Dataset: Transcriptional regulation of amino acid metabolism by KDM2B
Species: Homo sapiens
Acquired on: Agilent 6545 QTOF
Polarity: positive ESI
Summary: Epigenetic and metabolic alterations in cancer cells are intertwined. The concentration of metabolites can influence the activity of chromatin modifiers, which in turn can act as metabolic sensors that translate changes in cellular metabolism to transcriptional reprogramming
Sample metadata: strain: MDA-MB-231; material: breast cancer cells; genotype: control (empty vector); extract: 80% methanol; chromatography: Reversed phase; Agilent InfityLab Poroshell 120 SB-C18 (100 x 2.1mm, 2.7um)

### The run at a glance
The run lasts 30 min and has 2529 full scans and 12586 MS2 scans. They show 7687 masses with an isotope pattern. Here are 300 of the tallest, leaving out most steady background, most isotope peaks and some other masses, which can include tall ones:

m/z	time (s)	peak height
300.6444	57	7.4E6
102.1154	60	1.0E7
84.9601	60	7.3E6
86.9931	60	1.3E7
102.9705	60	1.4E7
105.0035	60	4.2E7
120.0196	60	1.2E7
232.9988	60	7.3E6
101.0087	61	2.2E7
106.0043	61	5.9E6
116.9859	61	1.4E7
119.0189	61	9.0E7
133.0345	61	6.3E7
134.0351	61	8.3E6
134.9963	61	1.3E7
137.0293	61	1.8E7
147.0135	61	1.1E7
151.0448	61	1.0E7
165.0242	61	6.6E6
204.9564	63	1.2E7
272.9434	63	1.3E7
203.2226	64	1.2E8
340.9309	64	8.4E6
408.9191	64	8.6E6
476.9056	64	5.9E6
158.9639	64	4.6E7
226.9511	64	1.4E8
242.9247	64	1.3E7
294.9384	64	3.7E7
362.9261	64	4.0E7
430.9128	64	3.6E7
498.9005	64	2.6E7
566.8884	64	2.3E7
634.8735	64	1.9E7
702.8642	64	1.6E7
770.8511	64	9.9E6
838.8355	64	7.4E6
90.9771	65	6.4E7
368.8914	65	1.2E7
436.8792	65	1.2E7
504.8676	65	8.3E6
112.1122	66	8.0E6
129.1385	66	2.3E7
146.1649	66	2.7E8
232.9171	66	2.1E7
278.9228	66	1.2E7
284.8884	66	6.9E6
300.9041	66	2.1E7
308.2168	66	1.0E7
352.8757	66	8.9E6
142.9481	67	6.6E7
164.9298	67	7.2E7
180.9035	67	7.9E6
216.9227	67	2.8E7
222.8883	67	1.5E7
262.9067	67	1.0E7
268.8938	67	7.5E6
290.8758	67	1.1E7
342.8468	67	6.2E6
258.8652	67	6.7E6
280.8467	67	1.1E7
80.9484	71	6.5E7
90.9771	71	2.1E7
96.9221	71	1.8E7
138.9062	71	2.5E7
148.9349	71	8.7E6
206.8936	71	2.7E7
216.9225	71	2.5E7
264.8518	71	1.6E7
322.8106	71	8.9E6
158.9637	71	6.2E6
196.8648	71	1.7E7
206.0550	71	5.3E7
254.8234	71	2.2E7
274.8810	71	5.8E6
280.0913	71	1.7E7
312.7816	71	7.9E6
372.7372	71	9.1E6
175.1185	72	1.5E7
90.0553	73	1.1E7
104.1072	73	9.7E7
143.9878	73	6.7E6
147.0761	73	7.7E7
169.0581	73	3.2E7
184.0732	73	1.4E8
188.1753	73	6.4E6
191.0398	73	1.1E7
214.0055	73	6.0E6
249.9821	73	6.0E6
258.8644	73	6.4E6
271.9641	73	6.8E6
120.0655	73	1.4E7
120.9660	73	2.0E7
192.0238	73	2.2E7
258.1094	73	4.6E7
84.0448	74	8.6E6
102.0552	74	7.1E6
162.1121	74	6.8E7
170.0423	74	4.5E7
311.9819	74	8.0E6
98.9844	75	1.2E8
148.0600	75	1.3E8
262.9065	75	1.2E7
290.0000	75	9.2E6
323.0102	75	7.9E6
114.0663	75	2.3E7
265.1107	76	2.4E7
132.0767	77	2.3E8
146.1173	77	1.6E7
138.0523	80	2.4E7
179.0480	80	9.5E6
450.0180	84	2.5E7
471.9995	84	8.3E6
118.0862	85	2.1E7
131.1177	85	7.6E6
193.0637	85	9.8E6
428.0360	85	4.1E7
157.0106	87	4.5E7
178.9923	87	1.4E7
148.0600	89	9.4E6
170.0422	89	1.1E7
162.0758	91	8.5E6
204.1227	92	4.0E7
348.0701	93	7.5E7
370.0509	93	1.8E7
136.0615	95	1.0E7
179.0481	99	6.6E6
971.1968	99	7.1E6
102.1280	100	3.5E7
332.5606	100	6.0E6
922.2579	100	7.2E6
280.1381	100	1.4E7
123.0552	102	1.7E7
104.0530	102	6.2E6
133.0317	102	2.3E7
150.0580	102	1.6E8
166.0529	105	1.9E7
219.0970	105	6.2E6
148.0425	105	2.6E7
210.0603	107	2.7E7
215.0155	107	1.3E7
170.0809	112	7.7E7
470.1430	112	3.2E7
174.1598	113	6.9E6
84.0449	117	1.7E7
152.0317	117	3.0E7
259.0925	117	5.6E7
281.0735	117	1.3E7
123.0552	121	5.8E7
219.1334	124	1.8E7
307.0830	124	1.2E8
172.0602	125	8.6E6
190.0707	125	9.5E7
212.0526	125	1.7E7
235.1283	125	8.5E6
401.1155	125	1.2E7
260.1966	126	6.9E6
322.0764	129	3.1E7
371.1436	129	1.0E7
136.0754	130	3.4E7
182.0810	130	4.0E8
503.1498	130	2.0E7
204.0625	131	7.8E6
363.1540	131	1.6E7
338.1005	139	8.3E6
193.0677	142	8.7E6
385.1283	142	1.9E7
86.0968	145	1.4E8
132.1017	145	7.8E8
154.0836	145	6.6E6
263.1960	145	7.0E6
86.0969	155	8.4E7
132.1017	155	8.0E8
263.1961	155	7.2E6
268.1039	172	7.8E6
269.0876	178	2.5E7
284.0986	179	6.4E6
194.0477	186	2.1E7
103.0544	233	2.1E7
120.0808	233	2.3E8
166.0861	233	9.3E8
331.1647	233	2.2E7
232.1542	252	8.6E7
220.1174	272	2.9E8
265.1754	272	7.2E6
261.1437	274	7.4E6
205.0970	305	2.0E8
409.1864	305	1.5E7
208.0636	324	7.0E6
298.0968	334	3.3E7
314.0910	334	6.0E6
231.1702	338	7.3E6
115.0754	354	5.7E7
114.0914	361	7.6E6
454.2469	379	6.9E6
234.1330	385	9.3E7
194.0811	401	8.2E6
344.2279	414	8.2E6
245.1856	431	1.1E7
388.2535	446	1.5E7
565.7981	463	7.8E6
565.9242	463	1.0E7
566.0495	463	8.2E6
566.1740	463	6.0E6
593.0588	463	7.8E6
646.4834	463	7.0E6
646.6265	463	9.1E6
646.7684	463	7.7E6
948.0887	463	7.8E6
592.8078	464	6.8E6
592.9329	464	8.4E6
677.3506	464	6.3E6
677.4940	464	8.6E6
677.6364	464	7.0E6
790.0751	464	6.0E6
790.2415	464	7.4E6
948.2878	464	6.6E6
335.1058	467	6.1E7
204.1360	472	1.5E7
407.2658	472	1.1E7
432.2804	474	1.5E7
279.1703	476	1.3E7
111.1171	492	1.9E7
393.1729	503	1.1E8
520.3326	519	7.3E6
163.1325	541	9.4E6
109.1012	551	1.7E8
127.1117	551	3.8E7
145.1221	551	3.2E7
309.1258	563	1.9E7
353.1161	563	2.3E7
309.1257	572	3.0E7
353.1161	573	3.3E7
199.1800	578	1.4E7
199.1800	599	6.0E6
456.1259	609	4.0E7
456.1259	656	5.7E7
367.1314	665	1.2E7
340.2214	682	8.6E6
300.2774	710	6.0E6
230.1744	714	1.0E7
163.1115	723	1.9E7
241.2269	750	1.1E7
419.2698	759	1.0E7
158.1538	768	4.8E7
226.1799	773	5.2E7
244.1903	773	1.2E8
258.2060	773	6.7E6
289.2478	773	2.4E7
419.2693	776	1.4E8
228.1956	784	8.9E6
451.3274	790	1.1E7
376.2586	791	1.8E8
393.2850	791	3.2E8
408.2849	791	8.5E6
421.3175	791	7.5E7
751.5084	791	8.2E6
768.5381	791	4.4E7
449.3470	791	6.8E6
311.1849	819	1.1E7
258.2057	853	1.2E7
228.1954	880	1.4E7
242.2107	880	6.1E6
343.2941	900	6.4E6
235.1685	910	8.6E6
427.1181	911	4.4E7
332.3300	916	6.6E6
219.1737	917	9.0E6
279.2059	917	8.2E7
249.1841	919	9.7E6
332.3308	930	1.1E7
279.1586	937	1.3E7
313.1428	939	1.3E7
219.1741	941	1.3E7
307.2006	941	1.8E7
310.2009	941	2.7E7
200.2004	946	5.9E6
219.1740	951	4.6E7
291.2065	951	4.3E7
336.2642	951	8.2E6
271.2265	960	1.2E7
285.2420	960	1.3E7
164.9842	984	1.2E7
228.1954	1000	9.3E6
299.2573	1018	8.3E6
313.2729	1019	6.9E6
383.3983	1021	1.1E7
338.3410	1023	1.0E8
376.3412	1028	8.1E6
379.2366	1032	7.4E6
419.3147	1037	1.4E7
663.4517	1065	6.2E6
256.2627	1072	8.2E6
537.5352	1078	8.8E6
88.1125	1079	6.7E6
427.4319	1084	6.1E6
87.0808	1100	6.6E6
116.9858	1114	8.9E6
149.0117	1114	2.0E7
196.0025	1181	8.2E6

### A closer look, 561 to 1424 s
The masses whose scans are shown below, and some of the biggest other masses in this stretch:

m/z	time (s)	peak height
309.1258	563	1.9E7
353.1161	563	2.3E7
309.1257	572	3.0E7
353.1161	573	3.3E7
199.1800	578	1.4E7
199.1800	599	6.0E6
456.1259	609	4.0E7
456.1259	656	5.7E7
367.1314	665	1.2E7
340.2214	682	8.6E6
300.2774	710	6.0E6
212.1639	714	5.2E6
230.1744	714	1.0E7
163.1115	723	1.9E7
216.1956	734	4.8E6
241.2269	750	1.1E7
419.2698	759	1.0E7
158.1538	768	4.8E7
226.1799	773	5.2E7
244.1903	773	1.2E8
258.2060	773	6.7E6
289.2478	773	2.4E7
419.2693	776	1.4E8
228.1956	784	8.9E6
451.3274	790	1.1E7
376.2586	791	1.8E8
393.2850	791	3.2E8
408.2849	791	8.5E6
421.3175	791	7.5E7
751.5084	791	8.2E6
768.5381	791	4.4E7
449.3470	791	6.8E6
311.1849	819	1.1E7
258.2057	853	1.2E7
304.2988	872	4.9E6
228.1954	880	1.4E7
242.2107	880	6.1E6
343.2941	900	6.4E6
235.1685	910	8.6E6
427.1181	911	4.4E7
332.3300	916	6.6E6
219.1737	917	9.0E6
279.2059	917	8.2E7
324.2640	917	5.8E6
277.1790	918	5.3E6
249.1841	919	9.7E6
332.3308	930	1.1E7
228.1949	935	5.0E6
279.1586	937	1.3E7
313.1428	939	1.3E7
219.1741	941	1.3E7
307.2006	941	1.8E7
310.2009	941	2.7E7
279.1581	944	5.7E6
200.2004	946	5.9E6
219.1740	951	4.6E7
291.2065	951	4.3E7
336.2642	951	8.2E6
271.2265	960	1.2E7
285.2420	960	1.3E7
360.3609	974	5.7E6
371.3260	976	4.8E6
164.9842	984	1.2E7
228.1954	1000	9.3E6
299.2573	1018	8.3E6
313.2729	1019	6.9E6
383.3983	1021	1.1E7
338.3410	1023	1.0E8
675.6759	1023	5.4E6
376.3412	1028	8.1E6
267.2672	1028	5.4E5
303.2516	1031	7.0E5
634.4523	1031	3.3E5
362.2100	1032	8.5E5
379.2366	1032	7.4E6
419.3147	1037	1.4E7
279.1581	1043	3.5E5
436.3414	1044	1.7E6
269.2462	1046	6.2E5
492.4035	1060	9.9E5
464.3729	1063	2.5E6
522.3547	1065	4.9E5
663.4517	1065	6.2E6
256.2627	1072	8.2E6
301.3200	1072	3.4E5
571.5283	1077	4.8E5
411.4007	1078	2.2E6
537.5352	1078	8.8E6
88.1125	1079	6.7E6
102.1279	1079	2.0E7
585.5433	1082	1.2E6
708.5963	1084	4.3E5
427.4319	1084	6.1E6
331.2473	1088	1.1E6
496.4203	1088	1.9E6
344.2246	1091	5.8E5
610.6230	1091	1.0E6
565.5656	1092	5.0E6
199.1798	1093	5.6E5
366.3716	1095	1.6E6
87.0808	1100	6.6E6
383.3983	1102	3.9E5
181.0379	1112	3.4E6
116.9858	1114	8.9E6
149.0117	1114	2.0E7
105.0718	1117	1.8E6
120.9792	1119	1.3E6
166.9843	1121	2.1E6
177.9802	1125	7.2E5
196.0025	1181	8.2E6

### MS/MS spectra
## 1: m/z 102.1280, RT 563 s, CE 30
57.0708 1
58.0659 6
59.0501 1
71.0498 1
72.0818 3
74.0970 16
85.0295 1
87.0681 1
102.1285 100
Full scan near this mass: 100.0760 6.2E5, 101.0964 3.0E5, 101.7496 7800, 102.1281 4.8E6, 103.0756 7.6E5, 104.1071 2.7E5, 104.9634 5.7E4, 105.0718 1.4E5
Mass differences fit C2H4 to 74.0970. [M+H]+ of C6H15N, probably Triethylamine, CCN(CC)CC. Estimated probability 0.77.
Chance of each structure for C6H15N [M+H]+:
  0.77 Triethylamine, CCN(CC)CC
  0.23 something else

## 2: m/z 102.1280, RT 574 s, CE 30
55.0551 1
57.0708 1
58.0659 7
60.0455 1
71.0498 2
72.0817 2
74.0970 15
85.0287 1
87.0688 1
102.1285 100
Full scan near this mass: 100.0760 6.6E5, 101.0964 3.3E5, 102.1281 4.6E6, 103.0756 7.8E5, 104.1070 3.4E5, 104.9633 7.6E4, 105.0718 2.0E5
Mass differences fit C2H4 to 74.0970. [M+H]+ of C6H15N, probably Triethylamine, CCN(CC)CC. Estimated probability 0.76. Likely class: Organonitrogen compounds.
Chance of each structure for C6H15N [M+H]+:
  0.76 Triethylamine, CCN(CC)CC
  0.24 something else

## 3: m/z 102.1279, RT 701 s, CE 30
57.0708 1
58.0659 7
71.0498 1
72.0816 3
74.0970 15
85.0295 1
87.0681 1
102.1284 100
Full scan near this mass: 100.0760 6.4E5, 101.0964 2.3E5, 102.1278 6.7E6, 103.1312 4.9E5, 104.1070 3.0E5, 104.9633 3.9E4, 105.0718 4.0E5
Mass differences fit C2H4 to 74.0970. [M+H]+ of C6H15N, probably Triethylamine, CCN(CC)CC. Estimated probability 0.77.
Chance of each structure for C6H15N [M+H]+:
  0.77 Triethylamine, CCN(CC)CC
  0.23 something else

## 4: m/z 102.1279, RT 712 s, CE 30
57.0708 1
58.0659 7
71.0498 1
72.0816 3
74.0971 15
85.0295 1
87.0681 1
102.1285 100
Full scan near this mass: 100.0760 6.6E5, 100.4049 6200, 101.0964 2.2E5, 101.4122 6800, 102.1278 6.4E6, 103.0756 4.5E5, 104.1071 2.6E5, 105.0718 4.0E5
Mass differences fit C2H4 to 74.0971. [M+H]+ of C6H15N, probably Triethylamine, CCN(CC)CC. Estimated probability 0.77.
Chance of each structure for C6H15N [M+H]+:
  0.77 Triethylamine, CCN(CC)CC
  0.23 something else

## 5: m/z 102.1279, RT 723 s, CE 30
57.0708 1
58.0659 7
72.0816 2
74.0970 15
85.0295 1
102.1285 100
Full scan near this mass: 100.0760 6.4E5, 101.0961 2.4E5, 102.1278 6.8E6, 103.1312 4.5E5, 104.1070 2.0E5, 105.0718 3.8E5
Mass differences fit C2H4 to 74.0970. [M+H]+ of C6H15N, probably Triethylamine, CCN(CC)CC. Estimated probability 0.78. Likely class: Organonitrogen compounds.
Chance of each structure for C6H15N [M+H]+:
  0.78 Triethylamine, CCN(CC)CC
  0.22 something else

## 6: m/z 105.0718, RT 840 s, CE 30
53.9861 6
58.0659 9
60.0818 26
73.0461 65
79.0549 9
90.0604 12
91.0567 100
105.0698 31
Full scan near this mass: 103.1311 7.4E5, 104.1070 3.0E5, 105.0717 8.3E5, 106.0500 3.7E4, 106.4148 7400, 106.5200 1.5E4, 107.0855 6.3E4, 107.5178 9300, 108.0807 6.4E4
Mass differences fit CH4O to 73.0461. Low-mass fragments fit 79.0549 C6H7+. Formula: undetermined. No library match.

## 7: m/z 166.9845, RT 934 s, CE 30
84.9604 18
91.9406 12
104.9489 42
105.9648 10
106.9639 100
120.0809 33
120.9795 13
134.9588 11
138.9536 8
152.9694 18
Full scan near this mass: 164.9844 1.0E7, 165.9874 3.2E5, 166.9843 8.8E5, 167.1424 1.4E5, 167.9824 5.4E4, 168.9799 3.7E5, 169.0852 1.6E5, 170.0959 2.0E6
Reads as inorganic or metal-containing ion. Estimated probability 0.80.

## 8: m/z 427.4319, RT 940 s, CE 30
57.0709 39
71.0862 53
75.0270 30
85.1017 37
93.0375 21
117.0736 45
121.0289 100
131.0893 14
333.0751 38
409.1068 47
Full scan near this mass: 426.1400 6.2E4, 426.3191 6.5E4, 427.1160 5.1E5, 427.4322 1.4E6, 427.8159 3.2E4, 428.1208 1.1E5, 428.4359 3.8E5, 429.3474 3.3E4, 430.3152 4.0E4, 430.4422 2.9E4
Low-mass fragments fit 85.1017 C6H13+, 71.0862 C5H11+. Formula: undetermined. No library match.

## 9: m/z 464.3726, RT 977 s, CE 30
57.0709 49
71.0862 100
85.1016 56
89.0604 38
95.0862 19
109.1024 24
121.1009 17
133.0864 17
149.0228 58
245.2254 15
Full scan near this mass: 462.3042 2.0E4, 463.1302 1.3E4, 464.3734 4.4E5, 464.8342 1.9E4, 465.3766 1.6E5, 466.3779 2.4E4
The ion is C28H50NO4+. Estimated probability 1.00.

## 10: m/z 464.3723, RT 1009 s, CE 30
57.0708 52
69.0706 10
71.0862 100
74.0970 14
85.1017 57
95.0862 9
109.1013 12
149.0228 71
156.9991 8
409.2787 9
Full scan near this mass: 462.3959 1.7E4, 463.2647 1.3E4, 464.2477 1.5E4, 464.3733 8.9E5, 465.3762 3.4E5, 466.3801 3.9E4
The ion is C28H50NO4+. Estimated probability 1.00.

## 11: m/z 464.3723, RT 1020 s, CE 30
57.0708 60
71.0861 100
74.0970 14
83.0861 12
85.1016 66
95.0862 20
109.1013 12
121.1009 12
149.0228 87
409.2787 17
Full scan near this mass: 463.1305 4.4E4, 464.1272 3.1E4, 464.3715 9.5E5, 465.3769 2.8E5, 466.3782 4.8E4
The ion is C28H50NO4+. Estimated probability 1.00.

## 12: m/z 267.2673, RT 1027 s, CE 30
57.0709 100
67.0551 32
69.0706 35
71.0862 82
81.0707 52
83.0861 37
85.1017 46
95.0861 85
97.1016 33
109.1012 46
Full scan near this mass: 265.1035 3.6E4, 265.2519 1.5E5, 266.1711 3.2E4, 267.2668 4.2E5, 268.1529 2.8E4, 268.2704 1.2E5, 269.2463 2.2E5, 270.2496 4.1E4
The ion is C18H35O+. Estimated probability 1.00.

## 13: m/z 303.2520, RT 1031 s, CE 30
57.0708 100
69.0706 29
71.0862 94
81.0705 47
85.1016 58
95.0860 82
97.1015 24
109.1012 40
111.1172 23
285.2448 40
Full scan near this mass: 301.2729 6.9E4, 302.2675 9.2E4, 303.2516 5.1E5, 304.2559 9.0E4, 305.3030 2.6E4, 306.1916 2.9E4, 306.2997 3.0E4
[M+H]+ of MG 14:0, C17H34O4; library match, given at the level the spectrum supports.

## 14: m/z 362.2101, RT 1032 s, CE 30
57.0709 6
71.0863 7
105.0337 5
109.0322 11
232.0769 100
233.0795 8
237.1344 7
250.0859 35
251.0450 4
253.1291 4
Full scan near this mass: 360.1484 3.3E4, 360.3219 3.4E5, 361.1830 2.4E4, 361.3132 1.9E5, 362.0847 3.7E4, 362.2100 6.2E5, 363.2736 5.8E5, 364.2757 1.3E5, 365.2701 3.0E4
C24H27NO2, seen as [M+H]+; assigned to Octocrylene, CCCCC(CC)COC(=O)C(C#N)=C(c1ccccc1)c1ccccc1. Estimated probability 0.91.
Chance of each structure for C24H27NO2 [M+H]+:
  0.91 Octocrylene, CCCCC(CC)COC(=O)C(C#N)=C(c1ccccc1)c1ccccc1
  0.09 something else

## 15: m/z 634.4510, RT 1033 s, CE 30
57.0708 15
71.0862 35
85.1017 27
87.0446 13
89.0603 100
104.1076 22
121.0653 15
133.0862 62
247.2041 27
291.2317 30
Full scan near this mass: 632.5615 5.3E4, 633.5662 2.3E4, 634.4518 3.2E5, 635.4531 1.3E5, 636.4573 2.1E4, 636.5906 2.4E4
The ion is C33H64NO10+. Estimated probability 1.00.

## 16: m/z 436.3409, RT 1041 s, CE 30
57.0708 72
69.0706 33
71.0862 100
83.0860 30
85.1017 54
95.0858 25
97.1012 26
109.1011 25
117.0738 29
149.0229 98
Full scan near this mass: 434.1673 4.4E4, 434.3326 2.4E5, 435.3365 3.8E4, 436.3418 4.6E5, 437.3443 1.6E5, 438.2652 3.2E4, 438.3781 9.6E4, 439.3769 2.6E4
The ion is C26H46NO4+. Estimated probability 1.00.

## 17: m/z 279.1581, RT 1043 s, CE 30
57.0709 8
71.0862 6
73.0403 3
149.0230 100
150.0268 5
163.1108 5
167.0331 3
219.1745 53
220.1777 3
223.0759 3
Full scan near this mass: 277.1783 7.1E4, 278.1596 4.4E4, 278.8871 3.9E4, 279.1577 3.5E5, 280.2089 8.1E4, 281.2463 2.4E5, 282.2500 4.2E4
Ion C16H23O4+, likely [M+H]+ of C16H22O4; structure open. Estimated probability 0.86.
Chance of each structure for C16H22O4 [M+H]+:
  0.19 Octyl hydrogen phthalate, CCCCCCCCOC(=O)c1ccccc1C(=O)O
  0.12 Diisobutyl phthalate, CC(C)COC(=O)c1ccccc1C(=O)OCC(C)C
  0.08 MEHP, CCCCC(CC)COC(=O)c1ccccc1C(=O)O
  0.07 Dibutyl phthalate, CCCCOC(=O)c1ccccc1C(=O)OCCCC
  0.54 something else

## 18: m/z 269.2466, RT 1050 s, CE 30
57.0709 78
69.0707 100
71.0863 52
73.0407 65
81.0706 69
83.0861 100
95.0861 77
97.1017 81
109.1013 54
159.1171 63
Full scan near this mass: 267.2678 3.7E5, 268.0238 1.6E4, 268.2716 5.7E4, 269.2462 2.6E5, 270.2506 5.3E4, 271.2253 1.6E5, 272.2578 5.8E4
The ion is C17H33O2+. Estimated probability 1.00.

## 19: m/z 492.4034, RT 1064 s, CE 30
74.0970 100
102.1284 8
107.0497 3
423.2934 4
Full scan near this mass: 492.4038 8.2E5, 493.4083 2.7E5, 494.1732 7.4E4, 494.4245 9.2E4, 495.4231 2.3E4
Best ion formula, uncertain: C30H54NO4+. Estimated probability 0.82.

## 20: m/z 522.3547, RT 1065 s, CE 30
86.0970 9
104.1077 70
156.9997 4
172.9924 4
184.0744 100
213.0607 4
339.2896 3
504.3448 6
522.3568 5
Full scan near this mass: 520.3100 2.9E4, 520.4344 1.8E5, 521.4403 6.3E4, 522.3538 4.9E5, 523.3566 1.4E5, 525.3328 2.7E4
[M+H]+ of LPC 18:1, C26H52NO7P (rule-based lipid annotation). The chain is known only by its carbons and double bonds.

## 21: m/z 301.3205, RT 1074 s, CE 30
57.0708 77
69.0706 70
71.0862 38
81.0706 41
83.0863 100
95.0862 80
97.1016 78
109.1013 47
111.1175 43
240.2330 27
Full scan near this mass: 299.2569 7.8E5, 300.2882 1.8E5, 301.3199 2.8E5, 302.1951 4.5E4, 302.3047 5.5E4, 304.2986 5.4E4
Low-mass fragments fit 97.1016 C7H13+, 95.0862 C7H11+, 83.0863 C6H11+, 81.0706 C6H9+, 69.0706 C5H9+. Formula: undetermined. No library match.

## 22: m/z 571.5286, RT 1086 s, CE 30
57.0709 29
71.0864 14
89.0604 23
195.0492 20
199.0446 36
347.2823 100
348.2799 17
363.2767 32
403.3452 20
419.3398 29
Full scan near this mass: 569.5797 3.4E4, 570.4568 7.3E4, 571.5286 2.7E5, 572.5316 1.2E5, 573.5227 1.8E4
Low-mass fragments fit 89.0604 C4H9O2+. Often a marker: 89.0604 (polyethylene glycol unit); isomers are possible. Formula: undetermined. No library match.

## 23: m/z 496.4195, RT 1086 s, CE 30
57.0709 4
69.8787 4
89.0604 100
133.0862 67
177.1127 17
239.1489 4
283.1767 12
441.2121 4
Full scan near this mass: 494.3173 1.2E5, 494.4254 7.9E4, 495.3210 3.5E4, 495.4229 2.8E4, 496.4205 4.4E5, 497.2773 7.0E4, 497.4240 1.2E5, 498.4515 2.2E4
Ion C26H58NO7+, likely [M+NH4]+ of C26H54O7; structure open. Estimated probability 0.89.

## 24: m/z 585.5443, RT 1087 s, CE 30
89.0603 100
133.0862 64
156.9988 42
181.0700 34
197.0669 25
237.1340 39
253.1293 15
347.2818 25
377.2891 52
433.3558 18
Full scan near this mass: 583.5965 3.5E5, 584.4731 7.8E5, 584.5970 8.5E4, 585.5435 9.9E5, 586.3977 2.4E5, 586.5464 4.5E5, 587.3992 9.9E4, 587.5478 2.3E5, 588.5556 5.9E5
Low-mass fragments fit 133.0862 C6H13O3+, 89.0603 C4H9O2+. Often a marker: 133.0862 (polyethylene glycol unit), 89.0603 (polyethylene glycol unit); isomers are possible. Formula: undetermined. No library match.

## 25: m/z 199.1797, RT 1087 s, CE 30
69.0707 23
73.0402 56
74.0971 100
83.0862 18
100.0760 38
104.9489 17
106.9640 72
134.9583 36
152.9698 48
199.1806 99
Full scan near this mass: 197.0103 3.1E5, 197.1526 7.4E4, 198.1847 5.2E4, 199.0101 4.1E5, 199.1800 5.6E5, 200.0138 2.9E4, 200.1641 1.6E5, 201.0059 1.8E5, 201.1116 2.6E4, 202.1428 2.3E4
Ion C11H23N2O+, likely [M+H]+ of C11H22N2O; structure open. Estimated probability 0.88.
Chance of each structure for C11H22N2O [M+H]+:
  0.10 3-cyclohexyl-1,1-diethylurea, CCN(CC)C(=O)NC1CCCCC1
  0.90 something else

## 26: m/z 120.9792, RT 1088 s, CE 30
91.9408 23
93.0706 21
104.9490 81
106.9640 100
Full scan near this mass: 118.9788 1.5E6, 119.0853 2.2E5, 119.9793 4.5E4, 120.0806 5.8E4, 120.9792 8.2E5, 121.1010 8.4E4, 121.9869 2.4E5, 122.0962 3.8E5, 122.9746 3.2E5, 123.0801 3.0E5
Reads as inorganic or metal-containing ion. Estimated probability 0.80.

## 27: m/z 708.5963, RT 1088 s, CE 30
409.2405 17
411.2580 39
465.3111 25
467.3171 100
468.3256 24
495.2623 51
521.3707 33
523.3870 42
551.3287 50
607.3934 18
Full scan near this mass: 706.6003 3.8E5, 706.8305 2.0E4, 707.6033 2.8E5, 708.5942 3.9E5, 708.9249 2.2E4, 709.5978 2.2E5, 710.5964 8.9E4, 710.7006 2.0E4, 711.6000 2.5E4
Formula: undetermined. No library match.

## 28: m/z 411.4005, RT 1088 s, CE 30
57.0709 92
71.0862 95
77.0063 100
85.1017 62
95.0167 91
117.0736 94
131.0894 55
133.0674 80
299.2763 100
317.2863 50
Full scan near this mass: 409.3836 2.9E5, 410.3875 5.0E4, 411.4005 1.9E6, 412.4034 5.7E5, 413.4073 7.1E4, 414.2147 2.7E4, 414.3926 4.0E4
Low-mass fragments fit 85.1017 C6H13+, 71.0862 C5H11+. Formula: undetermined. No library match.

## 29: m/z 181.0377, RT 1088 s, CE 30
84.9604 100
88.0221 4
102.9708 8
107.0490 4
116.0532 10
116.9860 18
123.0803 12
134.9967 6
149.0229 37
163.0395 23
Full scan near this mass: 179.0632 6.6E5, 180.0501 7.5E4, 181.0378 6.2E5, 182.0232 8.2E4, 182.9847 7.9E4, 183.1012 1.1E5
Reads as metal adduct ion. Estimated probability 0.58.

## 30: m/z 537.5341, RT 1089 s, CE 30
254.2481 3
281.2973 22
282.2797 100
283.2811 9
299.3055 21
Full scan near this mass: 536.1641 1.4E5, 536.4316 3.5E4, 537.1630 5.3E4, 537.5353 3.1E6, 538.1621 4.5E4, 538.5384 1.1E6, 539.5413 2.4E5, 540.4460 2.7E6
Tentatively N-[2-(hexadecanoylamino)ethyl]hexadecanamide, CCCCCCCCCCCCCCCC(=O)NCCNC(=O)CCCCCCCCCCCCCCC or a related isomer (C34H68N2O2, [M+H]+). Estimated probability 0.68.

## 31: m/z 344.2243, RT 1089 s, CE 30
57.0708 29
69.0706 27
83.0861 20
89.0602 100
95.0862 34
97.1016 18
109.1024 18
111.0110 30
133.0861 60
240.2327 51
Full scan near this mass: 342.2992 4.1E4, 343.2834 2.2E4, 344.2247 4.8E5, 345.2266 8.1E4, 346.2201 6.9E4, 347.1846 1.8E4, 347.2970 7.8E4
The ion is C18H34NO3S+. Estimated probability 0.90.

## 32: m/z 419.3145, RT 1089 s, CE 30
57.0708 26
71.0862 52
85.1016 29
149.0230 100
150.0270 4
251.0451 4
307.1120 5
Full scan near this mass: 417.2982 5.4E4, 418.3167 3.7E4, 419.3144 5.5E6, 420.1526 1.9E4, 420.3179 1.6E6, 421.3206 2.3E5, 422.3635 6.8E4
Low-mass fragments fit 85.1016 C6H13+, 71.0862 C5H11+. Formula: undetermined. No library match.

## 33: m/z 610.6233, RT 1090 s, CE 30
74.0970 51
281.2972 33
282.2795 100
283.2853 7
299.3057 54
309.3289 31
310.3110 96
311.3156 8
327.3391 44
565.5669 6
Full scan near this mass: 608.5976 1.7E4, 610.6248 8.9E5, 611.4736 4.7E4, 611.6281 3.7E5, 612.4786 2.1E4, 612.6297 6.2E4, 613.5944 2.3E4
The ion is C38H80N3O2+. This ion alone may not settle the call. Estimated probability 0.96.

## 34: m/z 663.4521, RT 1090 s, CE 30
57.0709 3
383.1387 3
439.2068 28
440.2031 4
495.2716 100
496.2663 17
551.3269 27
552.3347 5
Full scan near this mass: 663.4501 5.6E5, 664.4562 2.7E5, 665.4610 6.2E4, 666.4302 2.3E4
Best ion formula, uncertain: C42H64O4P+. This spectrum alone may not be enough to confirm it. Much of the strong signal is not assigned to this ion.

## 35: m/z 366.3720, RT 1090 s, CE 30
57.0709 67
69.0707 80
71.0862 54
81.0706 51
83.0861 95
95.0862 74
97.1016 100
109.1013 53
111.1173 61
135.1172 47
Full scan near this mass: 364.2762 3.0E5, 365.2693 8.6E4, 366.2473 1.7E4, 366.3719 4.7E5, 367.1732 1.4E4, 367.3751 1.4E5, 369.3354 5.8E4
Ion C24H48NO+, likely [M+H]+ of C24H47NO; structure open. Estimated probability 0.92. Likely class: Fatty Acyls.

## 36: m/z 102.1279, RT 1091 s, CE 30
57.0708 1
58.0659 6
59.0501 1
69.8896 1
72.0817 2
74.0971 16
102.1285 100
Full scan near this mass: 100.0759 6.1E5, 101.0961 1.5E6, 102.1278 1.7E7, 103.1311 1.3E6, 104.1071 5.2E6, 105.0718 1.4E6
Mass differences fit C2H4 to 74.0971. [M+H]+ of C6H15N, probably Triethylamine, CCN(CC)CC. Estimated probability 0.77. Likely class: Organonitrogen compounds.
Chance of each structure for C6H15N [M+H]+:
  0.77 Triethylamine, CCN(CC)CC
  0.23 something else

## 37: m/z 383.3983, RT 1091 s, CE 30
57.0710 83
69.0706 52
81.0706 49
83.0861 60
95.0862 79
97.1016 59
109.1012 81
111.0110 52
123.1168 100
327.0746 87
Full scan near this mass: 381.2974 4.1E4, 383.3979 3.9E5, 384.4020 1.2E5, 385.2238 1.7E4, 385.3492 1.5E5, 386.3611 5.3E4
A weak lead: FA 24:1 amide, C24H47NO, [M+NH4]+. This ion alone may not settle the call. Estimated probability 0.56.

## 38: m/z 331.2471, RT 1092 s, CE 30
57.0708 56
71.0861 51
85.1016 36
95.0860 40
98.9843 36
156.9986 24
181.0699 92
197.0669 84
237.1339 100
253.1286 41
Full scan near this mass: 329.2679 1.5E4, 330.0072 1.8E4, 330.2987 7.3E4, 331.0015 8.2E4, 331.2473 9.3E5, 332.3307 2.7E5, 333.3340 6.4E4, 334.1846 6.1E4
Best ion formula, uncertain: C18H35O5+. This spectrum alone may not be enough to confirm it. Much of the strong signal is not assigned to this ion.

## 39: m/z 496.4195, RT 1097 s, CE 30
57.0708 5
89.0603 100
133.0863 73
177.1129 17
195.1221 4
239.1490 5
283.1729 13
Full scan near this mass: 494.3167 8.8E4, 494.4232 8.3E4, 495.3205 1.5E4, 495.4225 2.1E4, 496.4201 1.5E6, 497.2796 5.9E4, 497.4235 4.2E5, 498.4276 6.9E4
Ion C26H58NO7+, likely [M+NH4]+ of C26H54O7; structure open. Estimated probability 0.91.

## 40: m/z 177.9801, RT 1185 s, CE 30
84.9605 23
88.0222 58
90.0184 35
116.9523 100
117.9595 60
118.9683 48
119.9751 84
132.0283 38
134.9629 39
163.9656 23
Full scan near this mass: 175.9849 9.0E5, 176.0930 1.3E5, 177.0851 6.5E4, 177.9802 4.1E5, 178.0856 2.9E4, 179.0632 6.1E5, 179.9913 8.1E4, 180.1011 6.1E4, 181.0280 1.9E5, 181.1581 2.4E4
Reads as inorganic or metal-containing ion. Estimated probability 0.80.

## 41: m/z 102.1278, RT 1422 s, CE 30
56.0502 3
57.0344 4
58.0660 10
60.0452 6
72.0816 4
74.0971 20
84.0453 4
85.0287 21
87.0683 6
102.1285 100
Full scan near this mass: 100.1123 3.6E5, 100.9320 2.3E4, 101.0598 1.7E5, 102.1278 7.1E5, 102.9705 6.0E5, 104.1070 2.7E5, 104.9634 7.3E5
Mass differences fit C2H4 to 74.0971. Ion C6H16N+, likely [M+H]+ of C6H15N; structure open.

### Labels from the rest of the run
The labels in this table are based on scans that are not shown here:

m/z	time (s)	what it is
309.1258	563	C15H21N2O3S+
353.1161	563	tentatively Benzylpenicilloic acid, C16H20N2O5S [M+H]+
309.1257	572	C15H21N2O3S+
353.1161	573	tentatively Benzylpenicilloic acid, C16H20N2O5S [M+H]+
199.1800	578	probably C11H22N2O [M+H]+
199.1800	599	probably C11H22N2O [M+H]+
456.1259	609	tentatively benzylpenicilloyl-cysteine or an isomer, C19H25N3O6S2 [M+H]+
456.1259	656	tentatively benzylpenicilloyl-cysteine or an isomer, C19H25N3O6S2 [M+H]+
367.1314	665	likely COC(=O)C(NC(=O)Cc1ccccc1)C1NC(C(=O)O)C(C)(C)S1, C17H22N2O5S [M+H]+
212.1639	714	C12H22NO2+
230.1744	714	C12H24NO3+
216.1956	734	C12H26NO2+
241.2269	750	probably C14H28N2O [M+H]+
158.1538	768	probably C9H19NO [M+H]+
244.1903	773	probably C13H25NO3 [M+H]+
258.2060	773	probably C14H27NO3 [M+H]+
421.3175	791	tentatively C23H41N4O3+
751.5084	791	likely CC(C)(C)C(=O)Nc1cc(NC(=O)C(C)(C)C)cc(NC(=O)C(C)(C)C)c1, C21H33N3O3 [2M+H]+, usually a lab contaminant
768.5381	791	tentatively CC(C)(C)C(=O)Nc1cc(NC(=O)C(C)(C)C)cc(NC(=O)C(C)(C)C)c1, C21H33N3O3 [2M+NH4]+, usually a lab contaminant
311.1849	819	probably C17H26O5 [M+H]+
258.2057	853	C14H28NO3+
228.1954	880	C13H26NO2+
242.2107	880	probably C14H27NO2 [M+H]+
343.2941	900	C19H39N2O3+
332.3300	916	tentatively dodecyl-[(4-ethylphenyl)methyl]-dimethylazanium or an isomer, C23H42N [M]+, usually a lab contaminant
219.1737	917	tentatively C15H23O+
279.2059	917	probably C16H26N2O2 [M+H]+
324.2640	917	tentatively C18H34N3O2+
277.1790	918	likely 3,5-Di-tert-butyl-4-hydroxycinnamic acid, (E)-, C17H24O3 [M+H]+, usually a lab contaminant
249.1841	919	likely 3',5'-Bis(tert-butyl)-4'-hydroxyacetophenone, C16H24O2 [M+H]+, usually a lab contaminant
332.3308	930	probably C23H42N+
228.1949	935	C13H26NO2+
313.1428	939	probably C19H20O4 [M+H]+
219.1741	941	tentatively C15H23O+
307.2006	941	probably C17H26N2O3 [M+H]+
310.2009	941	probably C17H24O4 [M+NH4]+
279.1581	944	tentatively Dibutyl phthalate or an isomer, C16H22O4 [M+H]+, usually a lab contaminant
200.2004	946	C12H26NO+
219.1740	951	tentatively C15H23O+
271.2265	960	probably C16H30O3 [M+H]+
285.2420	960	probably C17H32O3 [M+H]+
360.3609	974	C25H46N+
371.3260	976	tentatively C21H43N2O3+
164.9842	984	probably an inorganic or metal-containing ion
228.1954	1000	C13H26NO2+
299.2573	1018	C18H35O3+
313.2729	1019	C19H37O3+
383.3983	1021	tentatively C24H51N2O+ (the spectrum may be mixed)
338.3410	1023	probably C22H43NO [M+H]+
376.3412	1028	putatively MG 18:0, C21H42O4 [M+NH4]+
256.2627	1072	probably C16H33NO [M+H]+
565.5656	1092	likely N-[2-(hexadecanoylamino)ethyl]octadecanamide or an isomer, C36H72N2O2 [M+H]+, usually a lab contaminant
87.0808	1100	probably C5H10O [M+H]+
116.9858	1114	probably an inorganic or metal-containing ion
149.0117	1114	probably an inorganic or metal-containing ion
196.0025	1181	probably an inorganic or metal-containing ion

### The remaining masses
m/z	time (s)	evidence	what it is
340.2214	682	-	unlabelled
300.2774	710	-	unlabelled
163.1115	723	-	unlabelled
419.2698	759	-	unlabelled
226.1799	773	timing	probably [M+H-H2O]+ of the molecule that gives 244.1903 (C13H25NO3)
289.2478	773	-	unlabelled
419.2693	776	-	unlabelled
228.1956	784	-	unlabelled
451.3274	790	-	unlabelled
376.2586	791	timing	probably [M+H]+ of the molecule that gives 751.5084 (C21H33N3O3), usually a lab contaminant
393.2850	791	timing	probably [M+NH4]+ of the molecule that gives 751.5084 (C21H33N3O3), usually a lab contaminant
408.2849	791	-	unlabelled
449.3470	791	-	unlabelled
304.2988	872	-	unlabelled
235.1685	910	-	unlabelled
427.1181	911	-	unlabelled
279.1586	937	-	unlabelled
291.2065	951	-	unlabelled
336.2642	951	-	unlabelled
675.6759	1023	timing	probably [2M+H]+ of the molecule that gives 338.3410 (C22H43NO)
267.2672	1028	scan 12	C18H35O+
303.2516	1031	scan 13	putatively MG 14:0, C17H34O4 [M+H]+
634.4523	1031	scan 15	C33H64NO10+
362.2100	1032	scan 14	Octocrylene, C24H27NO2 [M+H]+, usually a lab contaminant
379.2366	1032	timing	probably [M+NH4]+ of the molecule that gives 362.2100 (Octocrylene), usually a lab contaminant
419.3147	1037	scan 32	unlabelled
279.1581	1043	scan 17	probably C16H22O4 [M+H]+
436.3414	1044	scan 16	C26H46NO4+
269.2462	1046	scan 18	C17H33O2+
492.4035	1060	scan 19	tentatively C30H54NO4+
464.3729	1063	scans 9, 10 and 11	C28H50NO4+
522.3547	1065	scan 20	LPC 18:1, C26H52NO7P [M+H]+
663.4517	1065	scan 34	tentatively C42H64O4P+ (the spectrum may be mixed)
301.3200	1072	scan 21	unlabelled
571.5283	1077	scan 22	unlabelled
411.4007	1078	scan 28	unlabelled
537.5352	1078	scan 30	tentatively N-[2-(hexadecanoylamino)ethyl]hexadecanamide or an isomer, C34H68N2O2 [M+H]+, usually a lab contaminant
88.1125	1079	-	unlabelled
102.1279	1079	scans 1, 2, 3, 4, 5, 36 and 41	likely Triethylamine, C6H15N [M+H]+, usually a lab contaminant
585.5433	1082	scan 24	unlabelled
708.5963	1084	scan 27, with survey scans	probably an isotope peak of 706.5999
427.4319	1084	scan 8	unlabelled
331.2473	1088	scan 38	tentatively C18H35O5+ (the spectrum may be mixed)
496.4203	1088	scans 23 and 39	probably C26H54O7 [M+NH4]+, in a PEG-type series, so probably a contaminant
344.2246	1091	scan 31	C18H34NO3S+
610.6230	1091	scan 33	probably C38H80N3O2+
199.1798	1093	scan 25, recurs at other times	probably C11H22N2O [M+H]+ (perhaps background, or a peak's tail)
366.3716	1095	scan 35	probably C24H47NO [M+H]+
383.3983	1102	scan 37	tentatively FA 24:1 amide, C24H47NO [M+NH4]+, usually a lab contaminant
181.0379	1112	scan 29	probably a metal adduct ion
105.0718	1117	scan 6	unlabelled
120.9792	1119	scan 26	probably an inorganic or metal-containing ion
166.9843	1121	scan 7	probably an inorganic or metal-containing ion
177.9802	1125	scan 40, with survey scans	probably an isotope peak of 175.9847

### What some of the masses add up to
- At 773 s, 2 masses probably come from one molecule, C13H25NO3: 244.1903 [M+H]+ and 226.1799 [M+H-H2O]+.
- At 791 s, 3 masses probably come from one molecule, likely CC(C)(C)C(=O)Nc1cc(NC(=O)C(C)(C)C)cc(NC(=O)C(C)(C)C)c1 (C21H33N3O3), usually a lab contaminant: 751.5084 [2M+H]+, 376.2586 [M+H]+ and 393.2850 [M+NH4]+.
- At 1023 s, 2 masses probably come from one molecule, C22H43NO: 338.3410 [M+H]+ and 675.6759 [2M+H]+.
- At 1032 s, 2 masses probably come from one molecule, Octocrylene (C24H27NO2), usually a lab contaminant: 362.2100 [M+H]+ and 379.2366 [M+NH4]+.